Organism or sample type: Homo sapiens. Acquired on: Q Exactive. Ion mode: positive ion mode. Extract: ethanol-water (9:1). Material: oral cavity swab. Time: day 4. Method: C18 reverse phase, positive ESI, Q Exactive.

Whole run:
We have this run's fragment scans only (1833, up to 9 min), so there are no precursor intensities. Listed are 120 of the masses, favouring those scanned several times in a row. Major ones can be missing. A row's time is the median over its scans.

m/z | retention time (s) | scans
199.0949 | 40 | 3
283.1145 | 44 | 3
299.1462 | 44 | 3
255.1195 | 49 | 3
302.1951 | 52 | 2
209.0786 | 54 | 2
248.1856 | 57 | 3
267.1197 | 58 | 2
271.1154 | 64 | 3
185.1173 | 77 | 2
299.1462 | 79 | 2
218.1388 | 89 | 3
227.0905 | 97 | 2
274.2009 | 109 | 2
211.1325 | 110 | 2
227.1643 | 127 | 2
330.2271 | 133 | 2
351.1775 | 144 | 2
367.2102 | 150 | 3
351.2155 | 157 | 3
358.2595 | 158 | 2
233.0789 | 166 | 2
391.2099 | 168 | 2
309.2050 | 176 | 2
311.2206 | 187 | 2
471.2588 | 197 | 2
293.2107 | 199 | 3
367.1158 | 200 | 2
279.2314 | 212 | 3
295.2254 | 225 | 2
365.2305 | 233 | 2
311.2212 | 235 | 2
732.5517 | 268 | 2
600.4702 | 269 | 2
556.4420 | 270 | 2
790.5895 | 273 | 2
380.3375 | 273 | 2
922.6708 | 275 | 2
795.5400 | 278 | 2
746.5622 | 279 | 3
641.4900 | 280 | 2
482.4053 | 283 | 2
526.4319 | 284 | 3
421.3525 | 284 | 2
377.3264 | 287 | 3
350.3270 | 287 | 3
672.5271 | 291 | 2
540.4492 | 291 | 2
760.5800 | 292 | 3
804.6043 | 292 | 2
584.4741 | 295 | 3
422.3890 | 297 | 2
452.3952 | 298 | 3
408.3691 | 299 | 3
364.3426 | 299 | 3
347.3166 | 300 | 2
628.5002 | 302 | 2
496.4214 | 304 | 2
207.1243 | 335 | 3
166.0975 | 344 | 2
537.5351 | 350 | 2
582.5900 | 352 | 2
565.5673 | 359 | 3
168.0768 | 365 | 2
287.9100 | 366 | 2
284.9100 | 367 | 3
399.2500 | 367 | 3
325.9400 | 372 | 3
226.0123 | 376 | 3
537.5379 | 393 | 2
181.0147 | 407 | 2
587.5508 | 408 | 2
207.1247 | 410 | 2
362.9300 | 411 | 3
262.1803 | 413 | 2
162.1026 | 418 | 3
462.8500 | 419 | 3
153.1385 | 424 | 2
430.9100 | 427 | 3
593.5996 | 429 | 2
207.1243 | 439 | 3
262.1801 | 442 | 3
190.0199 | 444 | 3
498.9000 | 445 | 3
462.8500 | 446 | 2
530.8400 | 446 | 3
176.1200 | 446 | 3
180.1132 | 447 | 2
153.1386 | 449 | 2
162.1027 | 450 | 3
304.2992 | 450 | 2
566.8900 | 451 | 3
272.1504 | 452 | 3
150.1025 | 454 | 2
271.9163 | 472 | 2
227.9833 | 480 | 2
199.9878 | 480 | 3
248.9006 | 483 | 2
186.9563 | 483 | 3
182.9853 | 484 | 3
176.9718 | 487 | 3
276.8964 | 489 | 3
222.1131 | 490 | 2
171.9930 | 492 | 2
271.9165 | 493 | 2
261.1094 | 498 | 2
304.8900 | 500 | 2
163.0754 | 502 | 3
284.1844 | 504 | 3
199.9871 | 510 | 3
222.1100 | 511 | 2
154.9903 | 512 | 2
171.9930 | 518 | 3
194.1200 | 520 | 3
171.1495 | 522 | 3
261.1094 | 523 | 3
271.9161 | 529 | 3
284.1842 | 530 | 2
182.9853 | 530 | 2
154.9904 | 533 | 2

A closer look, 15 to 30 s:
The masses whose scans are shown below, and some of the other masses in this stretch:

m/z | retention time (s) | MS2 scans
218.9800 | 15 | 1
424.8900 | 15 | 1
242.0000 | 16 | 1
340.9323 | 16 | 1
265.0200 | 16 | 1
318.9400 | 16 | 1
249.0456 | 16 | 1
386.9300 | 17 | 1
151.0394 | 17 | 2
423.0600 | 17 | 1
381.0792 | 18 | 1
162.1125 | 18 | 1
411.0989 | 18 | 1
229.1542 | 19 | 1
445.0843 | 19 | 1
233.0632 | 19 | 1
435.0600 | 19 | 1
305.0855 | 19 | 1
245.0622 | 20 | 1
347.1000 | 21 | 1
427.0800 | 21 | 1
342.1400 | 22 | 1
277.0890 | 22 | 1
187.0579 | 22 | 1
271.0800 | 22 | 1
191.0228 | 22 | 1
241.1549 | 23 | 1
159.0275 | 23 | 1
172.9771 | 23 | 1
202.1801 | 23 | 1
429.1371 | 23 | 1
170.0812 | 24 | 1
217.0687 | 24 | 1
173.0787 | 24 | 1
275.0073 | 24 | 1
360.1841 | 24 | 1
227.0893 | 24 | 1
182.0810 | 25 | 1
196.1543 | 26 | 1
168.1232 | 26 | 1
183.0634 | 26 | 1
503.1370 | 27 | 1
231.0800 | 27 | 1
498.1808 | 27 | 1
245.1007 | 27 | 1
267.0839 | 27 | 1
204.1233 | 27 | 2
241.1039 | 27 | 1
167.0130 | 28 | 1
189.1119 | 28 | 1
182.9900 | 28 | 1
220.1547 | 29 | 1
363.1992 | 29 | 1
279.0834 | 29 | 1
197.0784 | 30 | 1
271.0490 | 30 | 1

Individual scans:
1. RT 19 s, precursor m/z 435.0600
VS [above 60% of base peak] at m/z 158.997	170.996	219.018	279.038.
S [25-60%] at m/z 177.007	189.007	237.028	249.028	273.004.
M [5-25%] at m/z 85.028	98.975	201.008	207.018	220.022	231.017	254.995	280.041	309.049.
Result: Likely metal adduct ion. Estimated probability 0.52.

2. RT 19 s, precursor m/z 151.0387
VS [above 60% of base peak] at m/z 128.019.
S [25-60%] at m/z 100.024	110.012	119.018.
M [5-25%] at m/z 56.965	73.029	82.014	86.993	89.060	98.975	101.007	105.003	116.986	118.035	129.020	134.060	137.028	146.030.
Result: Ion formula probably C8H7O3+. This ion alone may not settle the call. Some main peaks are unassigned, so the spectrum may be mixed.

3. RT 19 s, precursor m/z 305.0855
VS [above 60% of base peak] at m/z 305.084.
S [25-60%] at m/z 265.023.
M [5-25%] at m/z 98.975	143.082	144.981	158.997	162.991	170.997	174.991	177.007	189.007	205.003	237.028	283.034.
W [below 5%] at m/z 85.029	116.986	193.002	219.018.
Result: Likely metal adduct ion. Estimated probability 0.60.

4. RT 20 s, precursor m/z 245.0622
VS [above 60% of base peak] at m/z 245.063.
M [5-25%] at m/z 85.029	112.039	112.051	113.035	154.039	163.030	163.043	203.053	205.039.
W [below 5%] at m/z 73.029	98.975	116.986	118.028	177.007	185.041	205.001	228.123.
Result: Ion formula probably C8H14NaO7+. This scan alone may not settle the call.

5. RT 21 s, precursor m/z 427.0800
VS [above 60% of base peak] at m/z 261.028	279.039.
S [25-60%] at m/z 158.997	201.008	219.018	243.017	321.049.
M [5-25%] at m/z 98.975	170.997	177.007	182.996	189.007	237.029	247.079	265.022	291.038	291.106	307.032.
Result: Candidate ion formulas, none certain: C17H19N2O9S+ 0.34. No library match.

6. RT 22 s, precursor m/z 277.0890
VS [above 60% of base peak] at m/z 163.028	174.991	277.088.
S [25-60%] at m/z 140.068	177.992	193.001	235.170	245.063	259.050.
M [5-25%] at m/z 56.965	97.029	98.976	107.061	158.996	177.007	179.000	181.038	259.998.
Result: Likely calcium adduct ion: CaC9H21N2O3S+. Estimated probability 0.61.

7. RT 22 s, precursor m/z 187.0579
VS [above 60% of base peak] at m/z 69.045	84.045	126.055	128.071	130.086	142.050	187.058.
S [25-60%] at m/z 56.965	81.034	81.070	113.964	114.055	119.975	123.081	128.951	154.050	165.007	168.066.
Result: By mass alone: 142.050 C6H8NO3+, 114.055 C5H8NO2+, 84.045 C4H6NO+, 69.045 C3H5N2+. Often a marker: 84.045 (glutamate or glutamine fragment); isomers are possible. No confident formula. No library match.

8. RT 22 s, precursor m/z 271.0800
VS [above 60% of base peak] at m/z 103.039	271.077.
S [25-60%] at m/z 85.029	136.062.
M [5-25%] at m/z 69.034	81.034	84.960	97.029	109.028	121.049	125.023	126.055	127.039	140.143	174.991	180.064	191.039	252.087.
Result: Neutral losses: C6H10O4 to 125.023, C6H10O5 to 109.028. By mass alone: 103.039 C4H7O3+, 85.029 C4H5O2+, 69.034 C4H5O+. No confident formula. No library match.

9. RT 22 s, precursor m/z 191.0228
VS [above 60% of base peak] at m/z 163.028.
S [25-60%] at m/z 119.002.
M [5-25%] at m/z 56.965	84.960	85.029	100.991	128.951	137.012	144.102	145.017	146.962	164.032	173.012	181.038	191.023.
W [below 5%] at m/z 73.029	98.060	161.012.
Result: Likely calcium adduct ion: CaC5H11O5+. Estimated probability 0.58.

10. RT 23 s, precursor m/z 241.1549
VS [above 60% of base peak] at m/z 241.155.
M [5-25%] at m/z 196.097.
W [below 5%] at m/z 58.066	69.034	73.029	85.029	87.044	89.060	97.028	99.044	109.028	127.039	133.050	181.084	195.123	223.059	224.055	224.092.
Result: Ion formula probably C12H21N2O3+. Estimated probability 0.58.
Peaks: 58.066 C3H8N+ loss of C9H13NO3; 69.034 C4H5O+ loss of C8H16N2O2; 73.029 C3H5O2+ loss of C9H16N2O; 85.029 C4H5O2+ loss of C8H16N2O; 87.044 C4H7O2+ loss of C8H14N2O; 97.028 C5H5O2+ loss of C7H16N2O; 99.044 C5H7O2+ loss of C7H14N2O; 109.028 C6H5O2+ loss of C6H16N2O; 127.039 C6H7O3+ loss of C6H14N2; 196.097 C10H14NO3+ loss of C2H7N; 241.155 C12H21N2O3+ precursor

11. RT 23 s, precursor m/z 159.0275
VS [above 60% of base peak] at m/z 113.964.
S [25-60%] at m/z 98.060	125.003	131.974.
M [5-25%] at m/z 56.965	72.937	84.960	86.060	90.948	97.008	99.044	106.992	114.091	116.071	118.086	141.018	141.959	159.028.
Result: No confident formula. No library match.

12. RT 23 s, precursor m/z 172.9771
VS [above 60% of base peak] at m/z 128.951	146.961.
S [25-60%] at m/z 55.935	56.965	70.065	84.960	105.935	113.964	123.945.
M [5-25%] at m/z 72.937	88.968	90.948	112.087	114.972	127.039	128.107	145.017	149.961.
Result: Likely iron adduct ion: FeC4H7NO3+. Estimated probability 0.95.

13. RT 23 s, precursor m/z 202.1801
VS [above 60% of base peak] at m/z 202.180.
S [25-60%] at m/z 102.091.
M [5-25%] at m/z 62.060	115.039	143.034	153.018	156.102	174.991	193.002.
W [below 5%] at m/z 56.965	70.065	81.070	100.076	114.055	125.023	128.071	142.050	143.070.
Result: The ion is C11H24NO2+.

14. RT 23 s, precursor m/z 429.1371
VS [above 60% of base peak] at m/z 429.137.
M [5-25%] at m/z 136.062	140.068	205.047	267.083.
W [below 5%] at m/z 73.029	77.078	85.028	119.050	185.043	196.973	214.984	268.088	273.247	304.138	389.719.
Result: Tentatively COc1cc(C(O)C(O)CO)cc(OC)c1OC1OC(CO)C(O)C(O)C1O or a related isomer (C17H26O11, [M+Na]+). Estimated probability 0.66.
Peaks: 73.029 C3H5O2+; 85.028 C4H5O2+; 185.043 C6H10NaO5+; 205.047 C9H10NaO4+; 267.083 C11H16NaO6+ loss of C6H10O5; 429.137 C17H26NaO11+ precursor

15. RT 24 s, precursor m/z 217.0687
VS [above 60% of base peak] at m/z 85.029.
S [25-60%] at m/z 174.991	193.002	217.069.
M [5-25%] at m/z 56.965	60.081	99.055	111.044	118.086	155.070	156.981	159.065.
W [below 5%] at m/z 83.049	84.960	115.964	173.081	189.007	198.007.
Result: Likely formula C7H14O6 ([M+Na]+, ion C7H14NaO6+).

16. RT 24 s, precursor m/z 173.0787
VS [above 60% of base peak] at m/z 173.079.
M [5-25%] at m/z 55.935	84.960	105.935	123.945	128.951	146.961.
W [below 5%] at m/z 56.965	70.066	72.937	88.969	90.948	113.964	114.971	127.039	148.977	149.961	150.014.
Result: By mass alone: 127.039 C6H7O3+, 70.066 C4H8N+. No confident formula. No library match.

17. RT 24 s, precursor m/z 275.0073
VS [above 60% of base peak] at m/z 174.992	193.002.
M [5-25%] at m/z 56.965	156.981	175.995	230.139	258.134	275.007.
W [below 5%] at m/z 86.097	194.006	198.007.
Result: Likely metal adduct ion. Estimated probability 0.89.

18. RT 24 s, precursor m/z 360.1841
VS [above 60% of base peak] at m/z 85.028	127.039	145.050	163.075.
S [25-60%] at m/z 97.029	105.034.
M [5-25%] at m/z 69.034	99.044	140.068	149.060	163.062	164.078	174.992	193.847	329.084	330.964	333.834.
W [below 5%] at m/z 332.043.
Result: Ion formula probably C13H30NO10+. This scan alone may not settle the call. Estimated probability 0.73.
Peaks: 69.034 C4H5O+; 85.028 C4H5O2+; 97.029 C5H5O2+; 99.044 C5H7O2+; 105.034 C7H5O+; 127.039 C6H7O3+; 145.050 C6H9O4+; 149.060 C9H9O2+; 163.062 C9H9NO2+•; 163.075 C10H11O2+

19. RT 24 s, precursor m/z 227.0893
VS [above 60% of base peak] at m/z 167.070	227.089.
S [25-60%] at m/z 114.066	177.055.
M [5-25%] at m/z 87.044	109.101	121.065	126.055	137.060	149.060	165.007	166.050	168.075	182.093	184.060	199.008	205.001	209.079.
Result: Ion formula probably C9H16NaO5+. This ion alone may not settle the call. Estimated probability 0.79.
Peaks: 87.044 C4H7O2+ loss of C5H9NaO3; 109.101 C8H13+ loss of CH3NaO5; 121.065 C8H9O+; 137.060 C8H9O2+; 149.060 C9H9O2+; 167.070 C9H11O3+; 209.079 C9H14NaO4+ loss of H2O; 227.089 C9H16NaO5+ precursor

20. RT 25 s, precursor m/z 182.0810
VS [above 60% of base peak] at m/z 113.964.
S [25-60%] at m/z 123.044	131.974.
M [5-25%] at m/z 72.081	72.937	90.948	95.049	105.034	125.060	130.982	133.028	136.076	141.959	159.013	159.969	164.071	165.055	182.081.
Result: The ion is C9H12NO3+. Some main peaks are unassigned, so the spectrum may be mixed.

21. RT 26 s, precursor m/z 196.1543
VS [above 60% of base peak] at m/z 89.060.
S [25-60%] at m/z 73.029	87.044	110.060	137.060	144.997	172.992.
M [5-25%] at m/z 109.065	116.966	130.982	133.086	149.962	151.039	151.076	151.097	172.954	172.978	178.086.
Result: Ion formula probably C8H22NO4+.

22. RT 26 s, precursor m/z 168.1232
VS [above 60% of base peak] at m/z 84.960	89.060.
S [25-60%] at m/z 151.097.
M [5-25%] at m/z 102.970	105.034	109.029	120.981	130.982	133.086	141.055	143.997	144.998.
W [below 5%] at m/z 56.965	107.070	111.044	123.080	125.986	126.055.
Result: The ion is C6H18NO4+. Some main peaks are unassigned, so the spectrum may be mixed.

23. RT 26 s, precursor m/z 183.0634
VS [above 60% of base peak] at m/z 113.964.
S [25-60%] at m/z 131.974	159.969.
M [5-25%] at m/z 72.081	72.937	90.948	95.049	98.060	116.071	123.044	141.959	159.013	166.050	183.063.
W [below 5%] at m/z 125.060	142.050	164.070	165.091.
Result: The ion is C7H12NaO4+. This ion alone may not settle the call. Some main peaks are unassigned, so the spectrum may be mixed.

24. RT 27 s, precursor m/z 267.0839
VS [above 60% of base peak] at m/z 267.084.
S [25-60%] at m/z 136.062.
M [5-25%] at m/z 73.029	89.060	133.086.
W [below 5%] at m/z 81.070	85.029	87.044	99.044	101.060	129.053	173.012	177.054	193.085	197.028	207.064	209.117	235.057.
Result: Ion formula probably C11H16NaO6+. This scan alone may not settle the call. Estimated probability 0.74.
Peaks: 73.029 C3H5O2+ loss of C8H11NaO4; 81.070 C6H9+ loss of C5H7NaO6; 85.029 C4H5O2+ loss of C7H11NaO4; 87.044 C4H7O2+ loss of C7H9NaO4; 89.060 C4H9O2+ loss of C7H7NaO4; 99.044 C5H7O2+ loss of C6H9NaO4; 101.060 C5H9O2+ loss of C6H7NaO4; 133.086 C6H13O3+ loss of C5H3NaO3; 177.054 C10H9O3+; 193.085 C11H13O3+; 207.064 C11H11O4+; 235.057 C10H12NaO5+ loss of CH4O; 267.084 C11H16NaO6+ precursor

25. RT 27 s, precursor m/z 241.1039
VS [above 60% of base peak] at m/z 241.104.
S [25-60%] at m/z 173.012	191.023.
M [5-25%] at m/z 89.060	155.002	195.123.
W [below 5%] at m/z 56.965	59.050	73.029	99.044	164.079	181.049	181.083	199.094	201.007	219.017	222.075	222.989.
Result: Ion formula probably C10H18NaO5+. This ion alone may not settle the call.

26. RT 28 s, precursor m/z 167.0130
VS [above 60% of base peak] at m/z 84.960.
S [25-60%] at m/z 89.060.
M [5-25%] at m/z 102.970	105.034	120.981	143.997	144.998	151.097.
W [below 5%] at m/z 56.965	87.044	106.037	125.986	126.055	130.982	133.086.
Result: Likely inorganic or metal-containing ion. Estimated probability 0.80.

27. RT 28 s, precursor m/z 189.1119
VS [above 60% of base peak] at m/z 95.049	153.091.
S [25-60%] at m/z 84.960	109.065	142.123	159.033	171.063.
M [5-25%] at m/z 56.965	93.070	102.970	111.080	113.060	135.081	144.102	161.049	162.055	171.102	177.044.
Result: Likely formula C9H16O4 ([M+H]+, ion C9H17O4+). Estimated probability 0.80.
Peaks: 93.070 C7H9+; 95.049 C6H7O+; 109.065 C7H9O+; 111.080 C7H11O+ loss of C2H6O3; 113.060 C6H9O2+ loss of C3H8O2; 135.081 C9H11O+ loss of 3 H2O; 153.091 C9H13O2+ loss of 2 H2O; 171.102 C9H15O3+ loss of H2O

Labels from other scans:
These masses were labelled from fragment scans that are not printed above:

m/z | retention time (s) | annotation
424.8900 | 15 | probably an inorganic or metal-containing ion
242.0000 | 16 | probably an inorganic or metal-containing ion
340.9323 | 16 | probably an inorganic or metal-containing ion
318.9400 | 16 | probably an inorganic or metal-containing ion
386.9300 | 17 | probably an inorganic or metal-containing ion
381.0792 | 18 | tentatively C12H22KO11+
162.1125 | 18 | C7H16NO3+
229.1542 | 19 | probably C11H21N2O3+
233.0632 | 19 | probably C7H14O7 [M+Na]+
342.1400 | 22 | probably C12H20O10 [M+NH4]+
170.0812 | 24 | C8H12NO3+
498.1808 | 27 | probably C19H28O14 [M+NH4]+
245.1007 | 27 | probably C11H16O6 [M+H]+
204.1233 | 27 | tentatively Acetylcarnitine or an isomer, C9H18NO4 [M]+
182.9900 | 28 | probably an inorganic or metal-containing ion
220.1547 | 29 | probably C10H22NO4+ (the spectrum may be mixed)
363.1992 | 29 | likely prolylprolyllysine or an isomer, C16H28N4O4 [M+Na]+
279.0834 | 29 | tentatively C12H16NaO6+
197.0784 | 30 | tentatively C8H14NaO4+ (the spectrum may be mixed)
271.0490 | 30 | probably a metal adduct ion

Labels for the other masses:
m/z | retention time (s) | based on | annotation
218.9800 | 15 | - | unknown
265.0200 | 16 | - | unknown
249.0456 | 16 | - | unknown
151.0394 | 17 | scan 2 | tentatively C8H7O3+ (the spectrum may be mixed)
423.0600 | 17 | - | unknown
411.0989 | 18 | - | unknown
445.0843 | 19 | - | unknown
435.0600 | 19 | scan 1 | probably a metal adduct ion
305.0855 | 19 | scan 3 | probably a metal adduct ion
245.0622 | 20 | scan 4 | tentatively C8H14NaO7+
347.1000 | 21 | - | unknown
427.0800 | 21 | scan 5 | unknown
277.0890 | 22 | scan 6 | probably a calcium adduct ion
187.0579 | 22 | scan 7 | unknown
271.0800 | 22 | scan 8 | unknown
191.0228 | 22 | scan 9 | probably a calcium adduct ion
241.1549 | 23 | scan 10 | tentatively C12H21N2O3+
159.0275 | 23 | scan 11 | unknown
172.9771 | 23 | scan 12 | probably an iron adduct ion
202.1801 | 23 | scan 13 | probably C11H24NO2+
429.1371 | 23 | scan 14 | tentatively COc1cc(C(O)C(O)CO)cc(OC)c1OC1OC(CO)C(O)C(O)C1O or an isomer, C17H26O11 [M+Na]+
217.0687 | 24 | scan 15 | probably C7H14O6 [M+Na]+
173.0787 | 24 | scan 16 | unknown
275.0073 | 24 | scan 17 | probably a metal adduct ion
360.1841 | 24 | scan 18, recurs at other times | tentatively C13H30NO10+ (perhaps background, or a peak's tail)
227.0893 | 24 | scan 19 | tentatively C9H16NaO5+
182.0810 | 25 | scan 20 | probably C9H12NO3+ (the spectrum may be mixed)
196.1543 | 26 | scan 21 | tentatively C8H22NO4+
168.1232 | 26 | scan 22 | probably C6H18NO4+ (the spectrum may be mixed)
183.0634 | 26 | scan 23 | probably C7H12NaO4+ (the spectrum may be mixed)
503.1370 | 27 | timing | probably [M+Na]+ of the molecule that gives 498.1808 (C19H28O14)
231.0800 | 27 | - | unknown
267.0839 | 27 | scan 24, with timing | probably [M+Na]+ of the molecule that gives 245.1007 (C11H16O6)
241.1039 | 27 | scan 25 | tentatively C10H18NaO5+
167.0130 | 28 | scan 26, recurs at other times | probably an inorganic or metal-containing ion (perhaps background, or a peak's tail)
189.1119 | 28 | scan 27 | probably C9H16O4 [M+H]+

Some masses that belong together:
- At 27 s, 2 masses probably come from one molecule, C19H28O14: 498.1808 [M+NH4]+ and 503.1370 [M+Na]+.
- At 27 s, 2 masses probably come from one molecule, C11H16O6: 245.1007 [M+H]+ and 267.0839 [M+Na]+.